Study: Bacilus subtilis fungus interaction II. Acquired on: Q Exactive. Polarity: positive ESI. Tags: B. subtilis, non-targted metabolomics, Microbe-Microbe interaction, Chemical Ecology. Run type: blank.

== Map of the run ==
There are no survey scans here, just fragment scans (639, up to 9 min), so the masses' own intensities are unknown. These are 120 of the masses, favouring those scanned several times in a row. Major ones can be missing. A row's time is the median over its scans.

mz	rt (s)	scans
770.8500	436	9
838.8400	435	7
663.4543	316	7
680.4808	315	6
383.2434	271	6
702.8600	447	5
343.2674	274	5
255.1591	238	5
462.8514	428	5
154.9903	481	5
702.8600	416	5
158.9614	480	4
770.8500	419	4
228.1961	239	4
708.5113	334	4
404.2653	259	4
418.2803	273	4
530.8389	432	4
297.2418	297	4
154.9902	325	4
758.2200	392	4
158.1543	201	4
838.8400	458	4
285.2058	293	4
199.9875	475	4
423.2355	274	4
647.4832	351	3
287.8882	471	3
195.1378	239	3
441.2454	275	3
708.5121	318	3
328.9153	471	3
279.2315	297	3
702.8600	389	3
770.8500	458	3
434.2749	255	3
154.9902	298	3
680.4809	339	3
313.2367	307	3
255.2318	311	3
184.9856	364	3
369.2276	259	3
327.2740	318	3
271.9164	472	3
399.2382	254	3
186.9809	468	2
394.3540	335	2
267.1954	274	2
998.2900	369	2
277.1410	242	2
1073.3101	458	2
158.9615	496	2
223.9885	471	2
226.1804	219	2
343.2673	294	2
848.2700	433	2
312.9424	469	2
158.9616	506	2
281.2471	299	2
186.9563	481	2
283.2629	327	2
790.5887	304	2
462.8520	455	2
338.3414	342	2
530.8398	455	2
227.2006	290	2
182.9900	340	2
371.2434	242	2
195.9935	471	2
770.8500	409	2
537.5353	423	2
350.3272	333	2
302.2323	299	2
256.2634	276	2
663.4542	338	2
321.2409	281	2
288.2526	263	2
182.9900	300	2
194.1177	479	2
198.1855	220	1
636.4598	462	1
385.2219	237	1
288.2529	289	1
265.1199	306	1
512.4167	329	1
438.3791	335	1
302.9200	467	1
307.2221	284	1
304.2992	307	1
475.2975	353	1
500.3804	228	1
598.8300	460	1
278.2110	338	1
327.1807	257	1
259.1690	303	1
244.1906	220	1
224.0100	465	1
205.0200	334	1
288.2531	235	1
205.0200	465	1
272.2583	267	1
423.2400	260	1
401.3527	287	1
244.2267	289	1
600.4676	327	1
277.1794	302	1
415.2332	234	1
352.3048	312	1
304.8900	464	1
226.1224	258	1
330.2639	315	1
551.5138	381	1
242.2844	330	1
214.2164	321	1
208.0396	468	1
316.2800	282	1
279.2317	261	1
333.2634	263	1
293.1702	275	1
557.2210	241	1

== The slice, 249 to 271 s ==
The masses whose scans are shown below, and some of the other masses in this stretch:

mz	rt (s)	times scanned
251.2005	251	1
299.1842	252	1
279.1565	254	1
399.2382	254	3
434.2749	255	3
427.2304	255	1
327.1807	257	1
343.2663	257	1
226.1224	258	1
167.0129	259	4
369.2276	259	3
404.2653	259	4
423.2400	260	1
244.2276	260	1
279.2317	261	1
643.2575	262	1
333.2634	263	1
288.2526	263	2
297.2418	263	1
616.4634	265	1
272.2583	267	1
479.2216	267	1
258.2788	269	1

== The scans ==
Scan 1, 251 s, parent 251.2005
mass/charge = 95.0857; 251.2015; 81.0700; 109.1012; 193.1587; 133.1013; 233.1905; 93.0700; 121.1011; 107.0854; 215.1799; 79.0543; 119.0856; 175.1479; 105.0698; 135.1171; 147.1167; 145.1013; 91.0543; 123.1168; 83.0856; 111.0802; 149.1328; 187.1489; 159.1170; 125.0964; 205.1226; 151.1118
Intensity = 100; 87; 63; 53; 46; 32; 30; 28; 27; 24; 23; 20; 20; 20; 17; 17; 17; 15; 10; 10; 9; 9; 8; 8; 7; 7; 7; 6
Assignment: The ion is C16H27O2+.
Peak assignments: 251.2015 precursor | 233.1905 C16H25O+ (loss of H2O) | 215.1799 C16H23+ (loss of 2 H2O) | 193.1587 C13H21O+ (loss of C3H6O) | 187.1489 C14H19+ | 175.1479 C13H19+ (loss of C3H8O2) | 151.1118 C10H15O+ (loss of C6H12O) | 149.1328 C11H17+ (loss of C5H10O2) | 147.1167 C11H15+ (loss of C5H12O2) | 135.1171 C10H15+ (loss of C6H12O2) | 133.1013 C10H13+ (loss of C6H14O2) | 125.0964 C8H13O+ (loss of C8H14O) | 123.1168 C9H15+ (loss of C7H12O2) | 121.1011 C9H13+ (loss of C7H14O2) | 119.0856 C9H11+ (loss of C7H16O2) | 111.0802 C7H11O+ (loss of C9H16O) | 109.1012 C8H13+ (loss of C8H14O2) | 107.0854 C8H11+ (loss of C8H16O2) | 105.0698 C8H9+ (loss of C8H18O2) | 95.0857 C7H11+ (loss of C9H16O2) | 93.0700 C7H9+ (loss of C9H18O2) | 91.0543 C7H7+ (loss of C9H20O2) | 83.0856 C6H11+ (loss of C10H16O2) | 81.0700 C6H9+ (loss of C10H18O2) | 79.0543 C6H7+ (loss of C10H20O2)

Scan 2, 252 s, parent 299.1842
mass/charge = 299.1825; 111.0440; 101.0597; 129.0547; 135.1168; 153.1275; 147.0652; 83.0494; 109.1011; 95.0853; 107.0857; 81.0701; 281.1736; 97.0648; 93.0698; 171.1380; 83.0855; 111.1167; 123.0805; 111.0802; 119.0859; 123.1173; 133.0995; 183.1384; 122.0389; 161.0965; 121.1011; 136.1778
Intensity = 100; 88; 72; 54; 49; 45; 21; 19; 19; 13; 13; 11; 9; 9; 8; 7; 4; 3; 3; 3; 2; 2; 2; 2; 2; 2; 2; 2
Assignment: Losses from the precursor: H2O to 281.1736, C6H10O4 to 153.1275. Tentative formulas, best first: C16H27O5+ 0.89. Under C16H27O5+: peaks explained: 281.1736 C16H25O4+, 171.1380 C10H19O2+, 153.1275 C10H17O+, 147.0652 C6H11O4+, 135.1168 C10H15+, 129.0547 C6H9O3+, 111.0440 C6H7O2+, 109.1011 C8H13+, 107.0857 C8H11+, 101.0597 C5H9O2+, 97.0648 C6H9O+, 95.0853 C7H11+, 93.0698 C7H9+, 83.0855 C6H11+, 83.0494 C5H7O+, 81.0701 C6H9+. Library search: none.

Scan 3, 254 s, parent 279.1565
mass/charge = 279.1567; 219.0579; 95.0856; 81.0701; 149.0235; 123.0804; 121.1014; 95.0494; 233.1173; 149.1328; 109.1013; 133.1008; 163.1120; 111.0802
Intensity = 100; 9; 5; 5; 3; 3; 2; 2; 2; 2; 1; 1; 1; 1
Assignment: Fragments with one fitting formula: 149.1328 C11H17+, 121.1014 C9H13+, 109.1013 C8H13+, 95.0856 C7H11+, 95.0494 C6H7O+, 81.0701 C6H9+. Formula: undetermined. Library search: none.

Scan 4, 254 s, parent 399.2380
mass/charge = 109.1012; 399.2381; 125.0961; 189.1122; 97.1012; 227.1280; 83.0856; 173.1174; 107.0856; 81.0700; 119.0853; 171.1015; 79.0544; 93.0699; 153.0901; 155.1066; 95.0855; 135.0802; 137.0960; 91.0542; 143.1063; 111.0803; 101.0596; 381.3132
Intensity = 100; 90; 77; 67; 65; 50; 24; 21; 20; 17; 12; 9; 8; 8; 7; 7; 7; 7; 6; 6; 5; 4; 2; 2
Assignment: C21H35O7+; most likely C21H34O7 as [M+H]+. No structure assigned.
Peak assignments: 399.2381 precursor | 227.1280 C12H19O4+ (loss of C9H16O3) | 189.1122 C9H17O4+ | 173.1174 C9H17O3+ | 171.1015 C9H15O3+ | 155.1066 C9H15O2+ | 153.0901 C9H13O2+ | 143.1063 C8H15O2+ | 137.0960 C9H13O+ | 135.0802 C9H11O+ | 125.0961 C8H13O+ | 119.0853 C9H11+ | 111.0803 C7H11O+ | 109.1012 C8H13+ | 107.0856 C8H11+ | 97.1012 C7H13+ | 95.0855 C7H11+ | 93.0699 C7H9+ | 91.0542 C7H7+ | 83.0856 C6H11+ | 81.0700 C6H9+ | 79.0544 C6H7+

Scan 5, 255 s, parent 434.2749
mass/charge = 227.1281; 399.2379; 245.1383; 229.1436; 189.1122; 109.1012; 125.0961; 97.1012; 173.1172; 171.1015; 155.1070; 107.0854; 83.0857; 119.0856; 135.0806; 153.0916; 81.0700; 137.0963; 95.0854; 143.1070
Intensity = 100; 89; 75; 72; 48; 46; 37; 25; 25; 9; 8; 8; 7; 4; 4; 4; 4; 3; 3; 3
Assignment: C21H40NO8+; most likely C21H36O8 as [M+NH4]+. No structure assigned.
Peak assignments: 399.2379 C21H35O7+ (loss of H2O + NH3) | 245.1383 C12H21O5+ (loss of C9H19NO3) | 229.1436 C12H21O4+ | 227.1281 C12H19O4+ | 189.1122 C9H17O4+ | 173.1172 C9H17O3+ | 171.1015 C9H15O3+ | 155.1070 C9H15O2+ | 135.0806 C9H11O+ | 125.0961 C8H13O+ | 119.0856 C9H11+ | 109.1012 C8H13+ | 107.0854 C8H11+ | 97.1012 C7H13+ | 83.0857 C6H11+

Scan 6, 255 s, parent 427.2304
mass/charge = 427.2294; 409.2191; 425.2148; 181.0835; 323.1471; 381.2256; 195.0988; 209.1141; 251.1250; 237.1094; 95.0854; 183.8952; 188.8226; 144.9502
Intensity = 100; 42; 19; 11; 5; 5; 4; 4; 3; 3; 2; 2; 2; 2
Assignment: C20H36NaO8+; most likely C20H36O8 as [M+Na]+. No structure assigned.
Peak assignments: 427.2294 precursor | 409.2191 C20H34NaO7+ (loss of H2O) | 381.2256 C19H34NaO6+ (loss of CH2O2) | 323.1471 C15H24NaO6+ (loss of C5H12O2) | 251.1250 C12H20NaO4+ (loss of C8H16O4) | 237.1094 C11H18NaO4+ (loss of C9H18O4) | 209.1141 C10H18NaO3+ | 195.0988 C9H16NaO3+ | 181.0835 C8H14NaO3+ | 95.0854 C7H11+

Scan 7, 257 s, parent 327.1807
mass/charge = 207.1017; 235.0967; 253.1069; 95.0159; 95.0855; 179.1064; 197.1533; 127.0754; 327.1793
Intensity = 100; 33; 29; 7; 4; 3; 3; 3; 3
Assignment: C17H27O6+; most likely C17H26O6 as [M+H]+. No structure assigned.
Peak assignments: 327.1793 precursor | 253.1069 C13H17O5+ (loss of C4H10O) | 207.1017 C12H15O3+ (loss of C5H12O3) | 95.0855 C7H11+

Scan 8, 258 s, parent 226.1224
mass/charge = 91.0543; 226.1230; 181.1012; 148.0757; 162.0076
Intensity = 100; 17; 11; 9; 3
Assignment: The ion is C15H16NO+.
Peak assignments: 226.1230 precursor | 181.1012 C14H13+ (loss of CH3NO) | 148.0757 C9H10NO+ (loss of C6H6) | 91.0543 C7H7+ (loss of C8H9NO)

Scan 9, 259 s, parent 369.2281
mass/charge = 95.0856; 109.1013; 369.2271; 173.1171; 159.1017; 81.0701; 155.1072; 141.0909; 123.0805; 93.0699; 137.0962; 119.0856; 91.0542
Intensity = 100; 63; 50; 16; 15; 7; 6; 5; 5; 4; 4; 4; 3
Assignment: The ion is C20H33O6+.
Peak assignments: 369.2271 precursor | 173.1171 C9H17O3+ (loss of C11H16O3) | 159.1017 C8H15O3+ | 155.1072 C9H15O2+ | 141.0909 C8H13O2+ | 123.0805 C8H11O+ | 109.1013 C8H13+ | 95.0856 C7H11+ | 93.0699 C7H9+ | 81.0701 C6H9+

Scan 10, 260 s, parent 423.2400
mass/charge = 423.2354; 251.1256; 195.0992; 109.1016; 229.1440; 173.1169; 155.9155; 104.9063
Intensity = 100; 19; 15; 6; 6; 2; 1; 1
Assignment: Fragments with one fitting formula: 109.1016 C8H13+. Tentative formulas, best first: C24H31N4O3+ 0.12. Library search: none.

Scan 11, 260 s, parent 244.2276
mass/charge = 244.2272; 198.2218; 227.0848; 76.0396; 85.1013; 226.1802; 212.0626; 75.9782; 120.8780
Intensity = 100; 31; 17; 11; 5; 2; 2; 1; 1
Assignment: Tentatively 2-(dodecylamino)acetic acid, CCCCCCCCCCCCNCC(=O)O or a related isomer (C14H29NO2, [M+H]+).
Peak assignments: 244.2272 precursor | 198.2218 C13H28N+ (loss of CH2O2) | 85.1013 C6H13+ (loss of C8H17NO2) | 76.0396 C2H6NO2+ (loss of C12H24)

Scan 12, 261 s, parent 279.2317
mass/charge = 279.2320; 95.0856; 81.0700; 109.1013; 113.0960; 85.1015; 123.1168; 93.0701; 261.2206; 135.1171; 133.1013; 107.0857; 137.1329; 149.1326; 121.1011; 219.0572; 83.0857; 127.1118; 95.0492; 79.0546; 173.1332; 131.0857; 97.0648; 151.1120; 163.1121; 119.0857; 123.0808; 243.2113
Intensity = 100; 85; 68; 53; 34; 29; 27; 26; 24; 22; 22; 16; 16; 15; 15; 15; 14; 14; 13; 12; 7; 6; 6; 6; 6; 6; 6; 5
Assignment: The ion is C18H31O2+.
Peak assignments: 279.2320 precursor | 261.2206 C18H29O+ (loss of H2O) | 243.2113 C18H27+ (loss of 2 H2O) | 163.1121 C11H15O+ (loss of C7H16O) | 151.1120 C10H15O+ (loss of C8H16O) | 149.1326 C11H17+ (loss of C7H14O2) | 137.1329 C10H17+ (loss of C8H14O2) | 135.1171 C10H15+ (loss of C8H16O2) | 133.1013 C10H13+ (loss of C8H18O2) | 131.0857 C10H11+ | 127.1118 C8H15O+ (loss of C10H16O) | 123.1168 C9H15+ (loss of C9H16O2) | 123.0808 C8H11O+ (loss of C10H20O) | 121.1011 C9H13+ (loss of C9H18O2) | 119.0857 C9H11+ (loss of C9H20O2) | 113.0960 C7H13O+ (loss of C11H18O) | 109.1013 C8H13+ (loss of C10H18O2) | 107.0857 C8H11+ (loss of C10H20O2) | 97.0648 C6H9O+ (loss of C12H22O) | 95.0856 C7H11+ (loss of C11H20O2) | 95.0492 C6H7O+ (loss of C12H24O) | 93.0701 C7H9+ (loss of C11H22O2) | 85.1015 C6H13+ (loss of C12H18O2) | 83.0857 C6H11+ (loss of C12H20O2) | 81.0700 C6H9+ (loss of C12H22O2) | 79.0546 C6H7+

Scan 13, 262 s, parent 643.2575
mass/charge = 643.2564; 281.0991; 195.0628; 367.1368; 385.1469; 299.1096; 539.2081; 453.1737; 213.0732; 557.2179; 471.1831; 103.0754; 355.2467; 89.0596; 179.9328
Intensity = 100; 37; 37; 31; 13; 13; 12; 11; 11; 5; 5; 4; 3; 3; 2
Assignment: [M+Na]+ of C28H44O15, probably CC(O)CC(=O)OC(C)CC(=O)OC(C)CC(=O)OC(C)CC(=O)OC(C)CC(=O)OC(C)CC(=O)OC(C)CC(=O)O.
Peak assignments: 643.2564 precursor | 557.2179 C24H38NaO13+ (loss of C4H6O2) | 539.2081 C24H36NaO12+ (loss of C4H8O3) | 471.1831 C20H32NaO11+ (loss of C8H12O4) | 385.1469 C16H26NaO9+ | 299.1096 C12H20NaO7+ | 281.0991 C12H18NaO6+ | 213.0732 C8H14NaO5+ | 195.0628 C8H12NaO4+ | 103.0754 C5H11O2+ | 89.0596 C4H9O2+
Possible structures for C28H44O15 [M+Na]+ (probability): 79% CC(O)CC(=O)OC(C)CC(=O)OC(C)CC(=O)OC(C)CC(=O)OC(C)CC(=O)OC(C)CC(=O)OC(C)CC(=O)O | 21% none of these

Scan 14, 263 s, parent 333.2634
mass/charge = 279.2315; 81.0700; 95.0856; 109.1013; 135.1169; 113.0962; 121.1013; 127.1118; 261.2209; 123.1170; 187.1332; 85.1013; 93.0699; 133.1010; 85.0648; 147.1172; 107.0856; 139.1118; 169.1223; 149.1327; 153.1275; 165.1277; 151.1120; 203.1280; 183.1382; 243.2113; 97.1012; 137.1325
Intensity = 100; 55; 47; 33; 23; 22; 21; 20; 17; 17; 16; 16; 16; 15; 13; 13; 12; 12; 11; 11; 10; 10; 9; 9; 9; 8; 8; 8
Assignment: C18H37O5+; most likely C18H36O5 as [M+H]+. No structure assigned. Class: Fatty Acyls.
Peak assignments: 279.2315 C18H31O2+ (loss of 3 H2O) | 261.2209 C18H29O+ | 243.2113 C18H27+ | 203.1280 C10H19O4+ (loss of C8H18O) | 187.1332 C10H19O3+ (loss of C8H18O2) | 183.1382 C11H19O2+ | 169.1223 C10H17O2+ | 165.1277 C11H17O+ | 153.1275 C10H17O+ | 151.1120 C10H15O+ | 149.1327 C11H17+ | 147.1172 C11H15+ | 139.1118 C9H15O+ | 137.1325 C10H17+ | 135.1169 C10H15+ | 133.1010 C10H13+ | 127.1118 C8H15O+ | 123.1170 C9H15+ | 121.1013 C9H13+ | 113.0962 C7H13O+ | 109.1013 C8H13+ | 107.0856 C8H11+ | 97.1012 C7H13+ | 95.0856 C7H11+ | 93.0699 C7H9+ | 85.1013 C6H13+ | 85.0648 C5H9O+ | 81.0700 C6H9+
Possible structures for C18H36O5 [M+H]+ (probability): 9% 9,11,12-trihydroxyoctadecanoic acid, CCCCCCC(O)C(O)CC(O)CCCCCCCC(=O)O | 6% 10,11,12-trihydroxyoctadecanoic acid, CCCCCCC(O)C(O)C(O)CCCCCCCCC(=O)O | 5% 9,10,12-trihydroxyoctadecanoic acid, CCCCCCC(O)CC(O)C(O)CCCCCCCC(=O)O | 80% none of these

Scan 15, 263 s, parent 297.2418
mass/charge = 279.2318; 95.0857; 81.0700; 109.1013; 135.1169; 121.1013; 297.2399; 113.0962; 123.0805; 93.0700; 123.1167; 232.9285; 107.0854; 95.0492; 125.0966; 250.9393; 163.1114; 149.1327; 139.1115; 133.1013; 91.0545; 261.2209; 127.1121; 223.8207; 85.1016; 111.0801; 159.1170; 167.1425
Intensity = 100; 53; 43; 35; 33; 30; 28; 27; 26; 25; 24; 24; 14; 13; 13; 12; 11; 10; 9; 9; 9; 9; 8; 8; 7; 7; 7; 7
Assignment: Comes out with scan 14, and the two masses fit one molecule, C18H36O5, as [M+H]+ there and [M+H-2H2O]+ here. So this ion is probably C18H33O3+.
Peak assignments: 297.2399 precursor | 279.2318 C18H31O2+ (loss of H2O) | 261.2209 C18H29O+ (loss of 2 H2O) | 167.1425 C11H19O+ (loss of C7H14O2) | 163.1114 C11H15O+ | 159.1170 C12H15+ | 149.1327 C11H17+ (loss of C7H16O3) | 139.1115 C9H15O+ (loss of C9H18O2) | 135.1169 C10H15+ (loss of C8H18O3) | 133.1013 C10H13+ | 127.1121 C8H15O+ (loss of C10H18O2) | 125.0966 C8H13O+ (loss of C10H20O2) | 123.1167 C9H15+ (loss of C9H18O3) | 123.0805 C8H11O+ (loss of C10H22O2) | 121.1013 C9H13+ (loss of C9H20O3) | 113.0962 C7H13O+ (loss of C11H20O2) | 111.0801 C7H11O+ (loss of C11H22O2) | 109.1013 C8H13+ (loss of C10H20O3) | 107.0854 C8H11+ (loss of C10H22O3) | 95.0857 C7H11+ | 95.0492 C6H7O+ | 93.0700 C7H9+ | 91.0545 C7H7+ | 85.1016 C6H13+ | 81.0700 C6H9+

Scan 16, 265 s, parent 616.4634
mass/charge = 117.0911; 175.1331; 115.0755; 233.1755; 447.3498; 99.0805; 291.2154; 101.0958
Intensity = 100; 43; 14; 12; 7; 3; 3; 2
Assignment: [M+NH4]+ of C30H62O11: PPG (10), CC(O)COC(C)COC(C)COC(C)COC(C)COC(C)COC(C)COC(C)COC(C)COC(C)CO, or an isomer much like it.
Peak assignments: 233.1755 C12H25O4+ | 175.1331 C9H19O3+ | 117.0911 C6H13O2+ | 115.0755 C6H11O2+
Possible structures for C30H62O11 [M+NH4]+ (probability): 48% PPG (10), CC(O)COC(C)COC(C)COC(C)COC(C)COC(C)COC(C)COC(C)COC(C)COC(C)CO | 10% CC(O)COC(C)COC(C)COC(C)COC(C)COCC(C)OCC(C)OCC(C)OCC(C)OCC(C)O | 42% none of these

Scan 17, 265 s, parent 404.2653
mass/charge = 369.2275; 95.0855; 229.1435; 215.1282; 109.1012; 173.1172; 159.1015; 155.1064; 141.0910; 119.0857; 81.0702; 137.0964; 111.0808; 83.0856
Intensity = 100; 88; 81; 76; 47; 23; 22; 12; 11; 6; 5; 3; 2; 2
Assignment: Losses from the precursor: H2O + NH3 to 369.2275. Tentative formulas, best first: C20H38NO7+ 0.62. If right, neutral C20H34O7, [M+NH4]+. Under C20H38NO7+: assigned product ions: 369.2275 C20H33O6+, 229.1435 C12H21O4+, 215.1282 C11H19O4+, 173.1172 C9H17O3+, 159.1015 C8H15O3+, 155.1064 C9H15O2+, 141.0910 C8H13O2+, 119.0857 C9H11+, 109.1012 C8H13+, 95.0855 C7H11+, 81.0702 C6H9+. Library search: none.

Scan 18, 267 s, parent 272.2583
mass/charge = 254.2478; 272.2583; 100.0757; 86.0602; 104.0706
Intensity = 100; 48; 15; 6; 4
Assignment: C16H34NO2+; most likely C16H33NO2 as [M+H]+. No structure assigned.
Peak assignments: 272.2583 precursor | 254.2478 C16H32NO+ (loss of H2O) | 100.0757 C5H10NO+ (loss of C11H24O) | 86.0602 C4H8NO+ (loss of C12H26O)
Possible structures for C16H33NO2 [M+H]+ (probability): 11% CCCCCCCCCCCCN1CCOC(O)C1 (in silico) | 89% none of these

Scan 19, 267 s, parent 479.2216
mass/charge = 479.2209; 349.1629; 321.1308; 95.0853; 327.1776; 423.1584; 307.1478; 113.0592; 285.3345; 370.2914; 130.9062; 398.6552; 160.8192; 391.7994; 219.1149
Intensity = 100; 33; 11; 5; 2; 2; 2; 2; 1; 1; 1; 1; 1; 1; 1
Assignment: Fragments with one fitting formula: 95.0853 C7H11+. Tentative formulas, best first: C24H35N2O6S+ 0.10. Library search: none.

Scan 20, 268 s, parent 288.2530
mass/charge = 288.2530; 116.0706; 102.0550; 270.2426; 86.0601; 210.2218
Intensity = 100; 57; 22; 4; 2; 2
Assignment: Tentatively 2-(dodecylamino)-3-hydroxybutanoic acid, CCCCCCCCCCCCNC(C(=O)O)C(C)O or a related isomer (C16H33NO3, [M+H]+).
Peak assignments: 288.2530 precursor | 270.2426 C16H32NO2+ (loss of H2O) | 116.0706 C5H10NO2+ (loss of C11H24O) | 102.0550 C4H8NO2+ (loss of C12H26O) | 86.0601 C4H8NO+

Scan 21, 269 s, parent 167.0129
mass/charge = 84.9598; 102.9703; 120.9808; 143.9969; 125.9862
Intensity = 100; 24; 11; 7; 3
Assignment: Reads as inorganic or metal-containing ion.

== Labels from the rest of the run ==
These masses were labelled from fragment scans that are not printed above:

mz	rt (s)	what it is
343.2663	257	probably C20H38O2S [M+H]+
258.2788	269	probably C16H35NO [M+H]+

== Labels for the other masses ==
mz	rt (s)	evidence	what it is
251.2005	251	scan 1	C16H27O2+
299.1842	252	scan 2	unknown
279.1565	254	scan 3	unknown
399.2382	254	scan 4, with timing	probably [M+H-H2O]+ of the molecule that gives 434.2749 (C21H36O8)
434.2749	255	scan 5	probably C21H36O8 [M+NH4]+
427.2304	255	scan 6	probably C20H36O8 [M+Na]+
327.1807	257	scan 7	probably C17H26O6 [M+H]+
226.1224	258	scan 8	C15H16NO+
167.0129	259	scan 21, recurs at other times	probably an inorganic or metal-containing ion (perhaps background, or a peak's tail)
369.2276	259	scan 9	C20H33O6+
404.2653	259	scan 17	unknown
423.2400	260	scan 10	unknown
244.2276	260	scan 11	tentatively 2-(dodecylamino)acetic acid or an isomer, C14H29NO2 [M+H]+, usually a lab contaminant
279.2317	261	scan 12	C18H31O2+
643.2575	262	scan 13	likely CC(O)CC(=O)OC(C)CC(=O)OC(C)CC(=O)OC(C)CC(=O)OC(C)CC(=O)OC(C)CC(=O)OC(C)CC(=O)O, C28H44O15 [M+Na]+, usually a lab contaminant
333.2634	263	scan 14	probably C18H36O5 [M+H]+
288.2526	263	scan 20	tentatively 2-(dodecylamino)-3-hydroxybutanoic acid or an isomer, C16H33NO3 [M+H]+
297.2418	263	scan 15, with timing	probably [M+H-2H2O]+ of the molecule that gives 333.2634 (C18H36O5)
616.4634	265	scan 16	PPG (10) or an isomer, C30H62O11 [M+NH4]+, usually a lab contaminant
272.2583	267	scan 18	probably C16H33NO2 [M+H]+
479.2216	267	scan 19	unknown

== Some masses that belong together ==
- At 255 s, 2 masses probably come from one molecule, C21H36O8: 434.2749 [M+NH4]+ and 399.2382 [M+H-H2O]+.
- At 263 s, 2 masses probably come from one molecule, C18H36O5: 333.2634 [M+H]+ and 297.2418 [M+H-2H2O]+.